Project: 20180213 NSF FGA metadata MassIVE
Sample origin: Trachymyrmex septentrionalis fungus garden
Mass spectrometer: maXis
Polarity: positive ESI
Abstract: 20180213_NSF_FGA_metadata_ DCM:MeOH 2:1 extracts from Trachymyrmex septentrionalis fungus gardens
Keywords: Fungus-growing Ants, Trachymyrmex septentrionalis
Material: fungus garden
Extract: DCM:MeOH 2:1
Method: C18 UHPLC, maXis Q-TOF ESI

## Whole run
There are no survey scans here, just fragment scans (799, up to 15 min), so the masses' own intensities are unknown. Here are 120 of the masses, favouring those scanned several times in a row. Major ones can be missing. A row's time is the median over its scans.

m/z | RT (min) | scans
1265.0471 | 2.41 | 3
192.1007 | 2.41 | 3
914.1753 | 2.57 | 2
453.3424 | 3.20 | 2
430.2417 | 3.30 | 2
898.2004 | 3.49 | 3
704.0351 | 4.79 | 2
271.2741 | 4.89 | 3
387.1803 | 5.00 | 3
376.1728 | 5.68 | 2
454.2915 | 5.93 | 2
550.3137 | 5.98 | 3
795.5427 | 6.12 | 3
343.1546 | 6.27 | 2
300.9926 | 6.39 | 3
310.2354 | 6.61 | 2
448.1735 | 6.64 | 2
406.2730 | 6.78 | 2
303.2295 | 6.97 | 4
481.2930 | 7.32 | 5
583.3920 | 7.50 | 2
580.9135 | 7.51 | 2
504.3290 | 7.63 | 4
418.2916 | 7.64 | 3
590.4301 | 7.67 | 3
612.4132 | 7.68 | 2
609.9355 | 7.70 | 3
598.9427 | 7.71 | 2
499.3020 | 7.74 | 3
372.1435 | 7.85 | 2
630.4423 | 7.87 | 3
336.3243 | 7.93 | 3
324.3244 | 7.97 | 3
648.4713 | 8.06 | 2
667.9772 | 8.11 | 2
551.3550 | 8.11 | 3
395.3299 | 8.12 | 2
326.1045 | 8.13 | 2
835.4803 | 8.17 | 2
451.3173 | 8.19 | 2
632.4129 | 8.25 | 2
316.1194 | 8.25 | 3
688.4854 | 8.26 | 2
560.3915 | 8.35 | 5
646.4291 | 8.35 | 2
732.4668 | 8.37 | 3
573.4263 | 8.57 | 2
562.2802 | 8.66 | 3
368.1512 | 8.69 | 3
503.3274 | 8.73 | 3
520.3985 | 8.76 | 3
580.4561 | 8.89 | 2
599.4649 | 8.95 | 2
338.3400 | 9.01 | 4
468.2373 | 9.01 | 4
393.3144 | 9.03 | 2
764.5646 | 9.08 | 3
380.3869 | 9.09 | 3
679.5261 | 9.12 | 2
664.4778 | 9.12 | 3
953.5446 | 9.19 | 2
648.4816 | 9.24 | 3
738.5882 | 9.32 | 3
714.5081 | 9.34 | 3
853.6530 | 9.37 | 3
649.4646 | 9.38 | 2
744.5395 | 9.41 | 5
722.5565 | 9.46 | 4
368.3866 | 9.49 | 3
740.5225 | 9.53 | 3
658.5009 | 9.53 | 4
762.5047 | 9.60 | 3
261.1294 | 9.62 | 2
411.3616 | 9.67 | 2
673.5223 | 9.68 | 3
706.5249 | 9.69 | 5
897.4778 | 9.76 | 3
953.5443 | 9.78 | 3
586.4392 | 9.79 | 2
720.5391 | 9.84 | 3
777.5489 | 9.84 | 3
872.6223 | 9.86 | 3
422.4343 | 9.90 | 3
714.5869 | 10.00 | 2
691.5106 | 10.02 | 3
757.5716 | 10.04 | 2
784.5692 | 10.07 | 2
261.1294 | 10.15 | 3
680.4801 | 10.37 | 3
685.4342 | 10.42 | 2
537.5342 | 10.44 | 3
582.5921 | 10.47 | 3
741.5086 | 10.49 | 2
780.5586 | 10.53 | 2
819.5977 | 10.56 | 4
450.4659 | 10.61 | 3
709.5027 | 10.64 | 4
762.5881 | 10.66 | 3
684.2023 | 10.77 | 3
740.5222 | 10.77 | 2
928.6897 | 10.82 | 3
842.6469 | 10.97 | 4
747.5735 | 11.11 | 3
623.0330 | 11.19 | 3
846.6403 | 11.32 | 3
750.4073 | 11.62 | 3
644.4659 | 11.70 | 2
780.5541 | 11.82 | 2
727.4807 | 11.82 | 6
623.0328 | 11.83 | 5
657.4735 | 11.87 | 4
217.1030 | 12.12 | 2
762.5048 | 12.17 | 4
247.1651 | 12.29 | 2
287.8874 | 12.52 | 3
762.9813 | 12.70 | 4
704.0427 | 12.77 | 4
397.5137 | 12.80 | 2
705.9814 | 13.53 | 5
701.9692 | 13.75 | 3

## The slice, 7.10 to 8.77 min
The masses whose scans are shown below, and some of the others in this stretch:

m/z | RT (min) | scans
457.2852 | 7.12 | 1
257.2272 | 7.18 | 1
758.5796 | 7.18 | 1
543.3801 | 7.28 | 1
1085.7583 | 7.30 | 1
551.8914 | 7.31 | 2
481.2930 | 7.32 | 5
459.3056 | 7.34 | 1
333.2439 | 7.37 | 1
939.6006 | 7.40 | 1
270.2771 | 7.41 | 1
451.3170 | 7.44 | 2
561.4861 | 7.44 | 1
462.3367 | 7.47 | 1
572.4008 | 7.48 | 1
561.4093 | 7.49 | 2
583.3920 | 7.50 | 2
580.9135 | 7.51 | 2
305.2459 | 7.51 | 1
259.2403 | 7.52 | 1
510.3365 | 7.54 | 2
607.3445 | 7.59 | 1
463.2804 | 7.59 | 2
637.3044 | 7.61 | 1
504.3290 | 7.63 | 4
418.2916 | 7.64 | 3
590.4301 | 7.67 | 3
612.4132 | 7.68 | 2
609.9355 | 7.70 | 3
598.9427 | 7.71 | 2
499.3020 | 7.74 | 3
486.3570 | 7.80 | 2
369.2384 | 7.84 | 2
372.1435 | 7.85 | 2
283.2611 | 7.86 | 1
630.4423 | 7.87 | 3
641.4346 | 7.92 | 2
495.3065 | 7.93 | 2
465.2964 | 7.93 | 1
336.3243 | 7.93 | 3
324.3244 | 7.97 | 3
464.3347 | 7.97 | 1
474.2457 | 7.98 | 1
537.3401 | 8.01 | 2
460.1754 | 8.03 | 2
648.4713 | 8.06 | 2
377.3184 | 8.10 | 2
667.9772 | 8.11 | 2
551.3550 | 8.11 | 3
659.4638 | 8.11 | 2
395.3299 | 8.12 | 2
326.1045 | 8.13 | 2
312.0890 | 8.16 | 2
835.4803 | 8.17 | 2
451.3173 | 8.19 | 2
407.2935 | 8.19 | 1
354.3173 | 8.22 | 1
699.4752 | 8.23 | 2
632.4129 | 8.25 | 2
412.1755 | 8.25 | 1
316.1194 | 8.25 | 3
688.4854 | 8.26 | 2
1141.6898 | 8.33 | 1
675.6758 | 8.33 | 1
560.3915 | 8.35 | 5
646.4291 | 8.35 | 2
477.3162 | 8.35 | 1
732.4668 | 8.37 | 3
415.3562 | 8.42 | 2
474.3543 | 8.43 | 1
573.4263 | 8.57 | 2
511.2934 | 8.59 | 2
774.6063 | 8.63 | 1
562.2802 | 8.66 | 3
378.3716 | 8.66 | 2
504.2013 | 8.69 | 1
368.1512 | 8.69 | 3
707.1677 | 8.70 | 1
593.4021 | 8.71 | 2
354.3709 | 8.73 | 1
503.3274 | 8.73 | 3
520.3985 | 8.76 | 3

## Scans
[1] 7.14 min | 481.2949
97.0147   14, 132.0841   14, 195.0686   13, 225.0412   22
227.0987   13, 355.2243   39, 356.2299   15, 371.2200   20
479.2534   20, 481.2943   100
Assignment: Best ion formula, uncertain: C28H42NaO5+. This scan alone may not settle the call.

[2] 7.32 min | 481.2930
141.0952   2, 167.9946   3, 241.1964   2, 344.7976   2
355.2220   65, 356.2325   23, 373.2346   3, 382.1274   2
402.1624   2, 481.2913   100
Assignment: Likely formula C28H42O5 ([M+Na]+, ion C28H42NaO5+). This scan alone may not settle the call.
Annotated peaks:
  355.2220 C21H32NaO3+
Candidates for C28H42O5 [M+Na]+, with the chance of each:
  Chaxine B, CC(C)C(C)C=CC(C)C1CCC2C(=CC(=O)OC3(C)CCC(O)CC3=O)C(=O)CCC21C 30%
  CC(C)C(C)C=CC(C)C1CCC2C(=CC(=O)OC3CCC(C)(O)C(=O)C3)C(=O)CCC21C 3%
  not listed 67%

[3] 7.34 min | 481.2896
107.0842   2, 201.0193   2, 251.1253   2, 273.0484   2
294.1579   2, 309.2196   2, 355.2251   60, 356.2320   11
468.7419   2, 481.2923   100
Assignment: Likely formula C28H42O5 ([M+Na]+, ion C28H42NaO5+). Class: Prenol lipids.
Candidates for C28H42O5 [M+Na]+, with the chance of each:
  Chaxine B, CC(C)C(C)C=CC(C)C1CCC2C(=CC(=O)OC3(C)CCC(O)CC3=O)C(=O)CCC21C 41%
  CC(C)C(C)C=CC(C)C1CCC2C(=CC(=O)OC3CCC(C)(O)C(=O)C3)C(=O)CCC21C 4%
  not listed 55%

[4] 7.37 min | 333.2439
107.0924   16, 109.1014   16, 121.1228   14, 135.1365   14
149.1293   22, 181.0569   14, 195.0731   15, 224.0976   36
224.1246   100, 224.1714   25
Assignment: Small ions: 109.1014 C8H13+.

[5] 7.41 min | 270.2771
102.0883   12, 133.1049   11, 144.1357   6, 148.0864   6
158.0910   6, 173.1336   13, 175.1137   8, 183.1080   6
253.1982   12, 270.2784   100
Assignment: Best ion formula, uncertain: C17H36NO+. This scan alone may not settle the call.

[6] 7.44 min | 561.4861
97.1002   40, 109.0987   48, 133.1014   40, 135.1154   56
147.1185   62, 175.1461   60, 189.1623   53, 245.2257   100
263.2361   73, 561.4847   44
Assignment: The ion is C36H65O4+. Class: Fatty Acyls.
Annotated peaks:
  561.4847 precursor
  263.2361 C18H31O+
  245.2257 C18H29+
  189.1623 C14H21+
  135.1154 C10H15+
  133.1014 C10H13+
  97.1002 C7H13+

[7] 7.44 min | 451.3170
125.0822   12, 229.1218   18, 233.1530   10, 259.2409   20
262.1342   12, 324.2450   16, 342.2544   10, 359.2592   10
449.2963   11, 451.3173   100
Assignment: Best ion formula, uncertain: C28H44NaO3+. This ion alone may not settle the call.
Annotated peaks:
  451.3173 precursor
  359.2592 C23H35O3+ loss of C5H9Na
  233.1530 C15H21O2+
  229.1218 C15H17O2+

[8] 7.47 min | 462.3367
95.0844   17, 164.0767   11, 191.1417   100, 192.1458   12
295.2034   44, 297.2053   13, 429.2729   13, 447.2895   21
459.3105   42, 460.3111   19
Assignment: Likely formula C31H40O2 ([M+NH4]+, ion C31H44NO2+). This scan alone may not settle the call.
Annotated peaks:
  295.2034 C21H27O+
  191.1417 C13H19O+
  95.0844 C7H11+

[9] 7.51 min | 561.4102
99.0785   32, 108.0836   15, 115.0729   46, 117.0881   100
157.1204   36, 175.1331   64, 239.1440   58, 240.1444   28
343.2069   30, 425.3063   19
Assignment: No annotation.

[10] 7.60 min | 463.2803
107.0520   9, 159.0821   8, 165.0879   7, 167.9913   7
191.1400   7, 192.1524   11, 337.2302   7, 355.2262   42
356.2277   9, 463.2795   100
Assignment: Likely formula C28H40O4 ([M+Na]+, ion C28H40NaO4+). This scan alone may not settle the call.
Annotated peaks:
  463.2795 precursor
  191.1400 C11H20NaO+
  165.0879 C8H14NaO2+
Candidates for C28H40O4 [M+Na]+, with the chance of each:
  Jiangxienone, CC(C)C(C)C=CC(C)C1CCC2C(=CC(=O)OC3(C)CCC=CC3=O)C(=O)CCC21C 30%
  not listed 70%

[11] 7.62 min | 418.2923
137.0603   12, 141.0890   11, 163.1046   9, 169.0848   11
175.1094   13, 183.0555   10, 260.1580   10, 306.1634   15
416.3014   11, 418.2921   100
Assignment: Best ion formula, uncertain: C23H41NNaO4+. This ion alone may not settle the call.

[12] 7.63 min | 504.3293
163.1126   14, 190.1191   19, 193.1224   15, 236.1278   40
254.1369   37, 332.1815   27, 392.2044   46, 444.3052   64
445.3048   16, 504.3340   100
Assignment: Losses from the precursor: C2H4O2 to 444.3052. Small ions: 163.1126 C11H15O+.

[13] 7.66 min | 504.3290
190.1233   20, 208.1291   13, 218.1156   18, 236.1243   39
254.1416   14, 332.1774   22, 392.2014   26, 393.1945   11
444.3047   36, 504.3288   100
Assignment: No confident match or formula.

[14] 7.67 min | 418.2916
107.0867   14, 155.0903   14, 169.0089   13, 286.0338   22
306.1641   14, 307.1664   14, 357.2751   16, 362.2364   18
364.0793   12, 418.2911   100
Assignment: Best ion formula, uncertain: C23H41NNaO4+. This ion alone may not settle the call.

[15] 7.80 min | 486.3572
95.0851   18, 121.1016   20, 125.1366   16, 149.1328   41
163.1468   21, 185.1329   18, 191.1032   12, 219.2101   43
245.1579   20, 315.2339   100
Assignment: Small ions: 149.1328 C11H17+, 121.1016 C9H13+, 95.0851 C7H11+.

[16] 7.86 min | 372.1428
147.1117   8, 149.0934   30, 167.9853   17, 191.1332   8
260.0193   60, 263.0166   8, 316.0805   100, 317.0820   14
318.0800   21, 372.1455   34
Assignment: Likely formula C21H25NOS2 ([M+H]+, ion C21H26NOS2+). Class: Benzothiazoles. This scan alone may not settle the call.
Annotated peaks:
  372.1455 precursor
  316.0805 C17H18NOS2+ loss of C4H8
  260.0193 C13H10NOS2+
Candidates for C21H25NOS2 [M+H]+, with the chance of each:
  CC(C)(C)c1cc(Sc2nc3ccccc3s2)cc(C(C)(C)C)c1O (in silico) 8%
  CC(C)(C)c1cc(Sc2nc3ccccc3s2)c(O)c(C(C)(C)C)c1 (in silico) 4%
  not listed 88%

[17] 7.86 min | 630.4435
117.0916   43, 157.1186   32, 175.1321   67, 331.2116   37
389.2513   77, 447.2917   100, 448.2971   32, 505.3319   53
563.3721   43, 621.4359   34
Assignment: Small ions: 117.0916 C6H13O2+.

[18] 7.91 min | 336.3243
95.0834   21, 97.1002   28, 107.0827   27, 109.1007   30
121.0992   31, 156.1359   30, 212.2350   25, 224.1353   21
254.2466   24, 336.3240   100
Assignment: Best ion formula, uncertain: C22H42NO+. This scan alone may not settle the call.

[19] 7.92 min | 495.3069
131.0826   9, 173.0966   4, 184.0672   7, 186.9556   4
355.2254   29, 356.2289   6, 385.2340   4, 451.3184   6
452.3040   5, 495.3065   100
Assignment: Likely formula C29H44O5 ([M+Na]+, ion C29H44NaO5+). This scan alone may not settle the call.
Annotated peaks:
  495.3065 precursor
  451.3184 C28H44NaO3+ loss of CO2
  173.0966 C12H13O+

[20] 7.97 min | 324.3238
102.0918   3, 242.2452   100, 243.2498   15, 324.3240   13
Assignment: Likely formula C21H41NO ([M+H]+, ion C21H42NO+).
Annotated peaks:
  324.3240 precursor
  242.2452 C15H32NO+ loss of C6H10
Candidates for C21H41NO [M+H]+, with the chance of each:
  CCCCCCCCCCCCCCC(=O)NC1CCCCC1 (in silico) 10%
  not listed 90%

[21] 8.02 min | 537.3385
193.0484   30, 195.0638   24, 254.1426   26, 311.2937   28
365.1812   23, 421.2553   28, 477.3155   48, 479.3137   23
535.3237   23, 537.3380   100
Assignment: Losses from the precursor: C2H4O2 to 477.3155.

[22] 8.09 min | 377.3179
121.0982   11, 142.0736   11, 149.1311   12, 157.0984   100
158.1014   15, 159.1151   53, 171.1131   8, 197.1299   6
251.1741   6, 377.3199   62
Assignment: The ion is C28H41+. This scan alone may not settle the call. Much of the strong signal is not assigned to this ion.

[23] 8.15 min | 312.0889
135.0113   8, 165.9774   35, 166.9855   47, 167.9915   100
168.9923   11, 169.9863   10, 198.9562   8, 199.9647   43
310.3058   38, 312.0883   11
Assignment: Likely formula C15H21NS3 ([M+H]+, ion C15H22NS3+).

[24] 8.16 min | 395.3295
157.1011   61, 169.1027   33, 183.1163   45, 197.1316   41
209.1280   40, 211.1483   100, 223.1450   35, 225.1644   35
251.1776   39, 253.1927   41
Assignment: The ion is C28H43O+. Class: Steroids and steroid derivatives.
Annotated peaks:
  253.1927 C19H25+
  251.1776 C19H23+
  225.1644 C17H21+
  211.1483 C16H19+
  197.1316 C15H17+
  183.1163 C14H15+
  157.1011 C12H13+
Candidates, with the chance of each:
  Cerevisterol, CC(C)C(C)C=CC(C)C1CCC2C3=CC(O)C4(O)CC(O)CCC4(C)C3CCC21C as [M+H-2H2O]+ 31%
  ergosta-5,7,22,24(28)-tetraen-3beta-ol, C=C(C=CC(C)C1CCC2C3=CC=C4CC(O)CCC4(C)C3CCC21C)C(C)C as [M+H]+ 14%
  2beta,3beta,12alpha-trihydroxyergosta-7,22-diene, CC(C)C(C)C=CC(C)C1CCC2C3=CCC4CC(O)C(O)CC4(C)C3CC(O)C21C as [M+H-2H2O]+ 6%
  not listed 49%

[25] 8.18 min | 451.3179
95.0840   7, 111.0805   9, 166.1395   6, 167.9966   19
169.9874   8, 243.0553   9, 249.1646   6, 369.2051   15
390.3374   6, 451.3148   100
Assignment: The ion is C28H44NaO3+. This ion alone may not settle the call.

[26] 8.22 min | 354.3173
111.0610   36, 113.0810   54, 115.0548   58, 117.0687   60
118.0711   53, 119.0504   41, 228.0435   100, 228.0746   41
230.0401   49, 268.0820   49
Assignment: Small ions: 115.0548 C9H7+, 113.0810 C4H9N4+.

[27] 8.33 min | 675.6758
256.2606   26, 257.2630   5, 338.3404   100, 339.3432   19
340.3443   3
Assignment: The ion is C44H87N2O2+.
Annotated peaks:
  338.3404 C22H44NO+

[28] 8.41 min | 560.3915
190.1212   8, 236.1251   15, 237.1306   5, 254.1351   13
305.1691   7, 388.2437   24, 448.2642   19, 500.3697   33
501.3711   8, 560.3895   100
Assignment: Likely formula C31H55NO6 ([M+Na]+, ion C31H55NNaO6+).
Annotated peaks:
  500.3697 C29H51NNaO4+ loss of C2H4O2
  448.2642 C23H39NNaO6+
  388.2437 C21H35NNaO4+
  305.1691 C16H26NaO4+
  254.1351 C11H21NNaO4+
  236.1251 C11H19NNaO3+

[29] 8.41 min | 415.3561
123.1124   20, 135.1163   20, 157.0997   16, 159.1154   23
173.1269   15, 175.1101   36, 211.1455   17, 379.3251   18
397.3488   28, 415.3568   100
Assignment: The ion is C28H47O2+.

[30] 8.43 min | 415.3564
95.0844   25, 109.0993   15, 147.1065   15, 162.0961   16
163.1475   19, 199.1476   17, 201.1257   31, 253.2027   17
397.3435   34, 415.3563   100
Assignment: Best ion formula, uncertain: C28H47O2+.

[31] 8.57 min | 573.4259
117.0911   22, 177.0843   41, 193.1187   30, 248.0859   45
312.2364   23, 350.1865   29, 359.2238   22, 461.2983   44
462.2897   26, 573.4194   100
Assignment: Best ion formula, uncertain: C32H58N2NaO5+. This ion alone may not settle the call.
Annotated peaks:
  573.4194 precursor
  461.2983 C24H42N2NaO5+
  117.0911 C6H13O2+

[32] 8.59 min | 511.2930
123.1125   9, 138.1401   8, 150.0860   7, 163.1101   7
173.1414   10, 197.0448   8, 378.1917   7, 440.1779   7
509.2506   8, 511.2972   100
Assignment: Best ion formula, uncertain: C29H45NaO4P+. This ion alone may not settle the call.

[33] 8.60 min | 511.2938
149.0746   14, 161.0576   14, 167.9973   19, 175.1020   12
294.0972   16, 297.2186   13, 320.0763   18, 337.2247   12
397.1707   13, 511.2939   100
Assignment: Best ion formula, uncertain: C29H45NaO4P+. This ion alone may not settle the call.

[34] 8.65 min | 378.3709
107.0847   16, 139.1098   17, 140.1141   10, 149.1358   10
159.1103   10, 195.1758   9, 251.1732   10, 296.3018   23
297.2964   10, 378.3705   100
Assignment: Unassigned.

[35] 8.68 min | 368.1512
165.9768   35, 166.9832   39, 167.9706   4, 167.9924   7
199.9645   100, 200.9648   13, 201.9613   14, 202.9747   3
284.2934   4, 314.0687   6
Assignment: Best ion formula, uncertain: C19H30NS3+. Much of the strong signal is not assigned to this ion.

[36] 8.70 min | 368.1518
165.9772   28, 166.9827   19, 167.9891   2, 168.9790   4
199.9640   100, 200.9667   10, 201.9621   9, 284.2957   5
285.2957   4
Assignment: Best ion formula, uncertain: C19H30NS3+.

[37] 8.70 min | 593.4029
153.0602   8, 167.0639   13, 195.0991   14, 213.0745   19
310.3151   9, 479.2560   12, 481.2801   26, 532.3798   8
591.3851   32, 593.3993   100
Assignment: Best ion formula, uncertain: C32H58NaO8+. This scan alone may not settle the call.

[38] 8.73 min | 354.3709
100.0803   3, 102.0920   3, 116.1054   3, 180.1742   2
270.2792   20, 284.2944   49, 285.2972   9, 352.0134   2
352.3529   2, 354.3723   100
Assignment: Likely formula C23H47NO ([M+H]+, ion C23H48NO+).
Annotated peaks:
  354.3723 precursor
  284.2944 C18H38NO+ loss of C5H10
  270.2792 C17H36NO+ loss of C6H12
  180.1742 C12H22N+
  116.1054 C6H14NO+
  102.0920 C5H12NO+

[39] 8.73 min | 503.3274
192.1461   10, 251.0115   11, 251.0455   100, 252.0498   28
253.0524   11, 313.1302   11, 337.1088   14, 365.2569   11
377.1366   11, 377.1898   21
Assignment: Best ion formula, uncertain: C30H48O4P+. Class: Organic phosphoric acids and derivatives.
Annotated peaks:
  377.1898 C21H30O4P+
  251.0455 C12H12O4P+

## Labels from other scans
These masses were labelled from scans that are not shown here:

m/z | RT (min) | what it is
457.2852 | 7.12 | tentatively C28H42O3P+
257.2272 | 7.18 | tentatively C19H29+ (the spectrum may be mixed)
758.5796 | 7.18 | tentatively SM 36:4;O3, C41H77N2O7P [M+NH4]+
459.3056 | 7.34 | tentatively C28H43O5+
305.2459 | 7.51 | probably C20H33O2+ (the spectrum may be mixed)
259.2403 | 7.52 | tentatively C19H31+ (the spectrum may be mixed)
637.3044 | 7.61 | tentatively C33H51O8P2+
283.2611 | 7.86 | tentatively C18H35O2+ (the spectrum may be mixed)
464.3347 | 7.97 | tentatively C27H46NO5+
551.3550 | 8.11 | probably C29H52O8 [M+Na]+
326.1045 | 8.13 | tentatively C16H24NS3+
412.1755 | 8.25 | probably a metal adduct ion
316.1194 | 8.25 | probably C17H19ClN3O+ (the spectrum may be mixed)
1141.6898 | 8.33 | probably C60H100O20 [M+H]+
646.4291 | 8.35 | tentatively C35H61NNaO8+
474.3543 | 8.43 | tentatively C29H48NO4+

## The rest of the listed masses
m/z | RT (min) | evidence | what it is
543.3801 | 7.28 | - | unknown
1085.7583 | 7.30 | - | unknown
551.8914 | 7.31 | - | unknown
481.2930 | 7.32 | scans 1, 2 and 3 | probably C28H42O5 [M+Na]+
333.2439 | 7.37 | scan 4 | unknown
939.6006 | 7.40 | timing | probably [2M+Na]+ of the molecule that gives 481.2930 (C28H42O5)
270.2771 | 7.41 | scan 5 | tentatively C17H36NO+
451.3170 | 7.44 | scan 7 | tentatively C28H44NaO3+
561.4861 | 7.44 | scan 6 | C36H65O4+
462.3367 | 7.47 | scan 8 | probably C31H40O2 [M+NH4]+
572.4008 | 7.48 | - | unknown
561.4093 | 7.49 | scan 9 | unknown
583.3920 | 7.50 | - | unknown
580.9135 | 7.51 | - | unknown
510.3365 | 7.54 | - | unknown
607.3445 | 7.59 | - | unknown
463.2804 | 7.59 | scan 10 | probably C28H40O4 [M+Na]+
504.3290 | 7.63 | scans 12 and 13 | unknown
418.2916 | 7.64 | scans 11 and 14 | tentatively C23H41NNaO4+
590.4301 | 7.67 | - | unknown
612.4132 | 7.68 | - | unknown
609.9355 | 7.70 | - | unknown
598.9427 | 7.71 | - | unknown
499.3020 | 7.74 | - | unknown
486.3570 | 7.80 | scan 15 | unknown
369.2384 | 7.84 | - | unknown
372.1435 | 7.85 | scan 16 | probably C21H25NOS2 [M+H]+
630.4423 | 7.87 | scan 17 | unknown
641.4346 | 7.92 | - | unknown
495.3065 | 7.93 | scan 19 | probably C29H44O5 [M+Na]+
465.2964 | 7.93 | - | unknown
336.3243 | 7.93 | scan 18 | tentatively C22H42NO+
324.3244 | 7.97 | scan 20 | probably C21H41NO [M+H]+
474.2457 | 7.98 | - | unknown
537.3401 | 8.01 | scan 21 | unknown
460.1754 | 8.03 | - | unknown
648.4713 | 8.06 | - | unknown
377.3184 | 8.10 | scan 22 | probably C28H41+ (the spectrum may be mixed)
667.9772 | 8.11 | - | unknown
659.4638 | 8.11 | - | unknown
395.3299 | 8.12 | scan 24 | C28H43O+
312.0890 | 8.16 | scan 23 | probably C15H21NS3 [M+H]+
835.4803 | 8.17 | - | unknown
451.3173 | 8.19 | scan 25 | probably C28H44NaO3+
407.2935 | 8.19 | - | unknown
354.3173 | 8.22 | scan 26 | unknown
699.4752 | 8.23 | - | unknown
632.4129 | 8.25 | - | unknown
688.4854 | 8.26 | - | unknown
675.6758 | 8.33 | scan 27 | C44H87N2O2+
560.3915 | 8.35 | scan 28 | probably C31H55NO6 [M+Na]+
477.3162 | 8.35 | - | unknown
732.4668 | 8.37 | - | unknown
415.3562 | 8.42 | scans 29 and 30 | probably C28H47O2+
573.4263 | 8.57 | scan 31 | tentatively C32H58N2NaO5+
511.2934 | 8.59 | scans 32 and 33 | tentatively C29H45NaO4P+
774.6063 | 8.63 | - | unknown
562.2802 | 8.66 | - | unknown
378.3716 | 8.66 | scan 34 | unknown
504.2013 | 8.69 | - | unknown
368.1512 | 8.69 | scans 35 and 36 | tentatively C19H30NS3+ (the spectrum may be mixed)
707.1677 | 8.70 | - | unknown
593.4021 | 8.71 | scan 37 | tentatively C32H58NaO8+
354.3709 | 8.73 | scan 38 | probably C23H47NO [M+H]+
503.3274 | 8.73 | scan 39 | tentatively C30H48O4P+
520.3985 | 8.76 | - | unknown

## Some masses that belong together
- At 7.32 min, 2 masses probably come from one molecule, C28H42O5: 481.2930 [M+Na]+ and 939.6006 [2M+Na]+.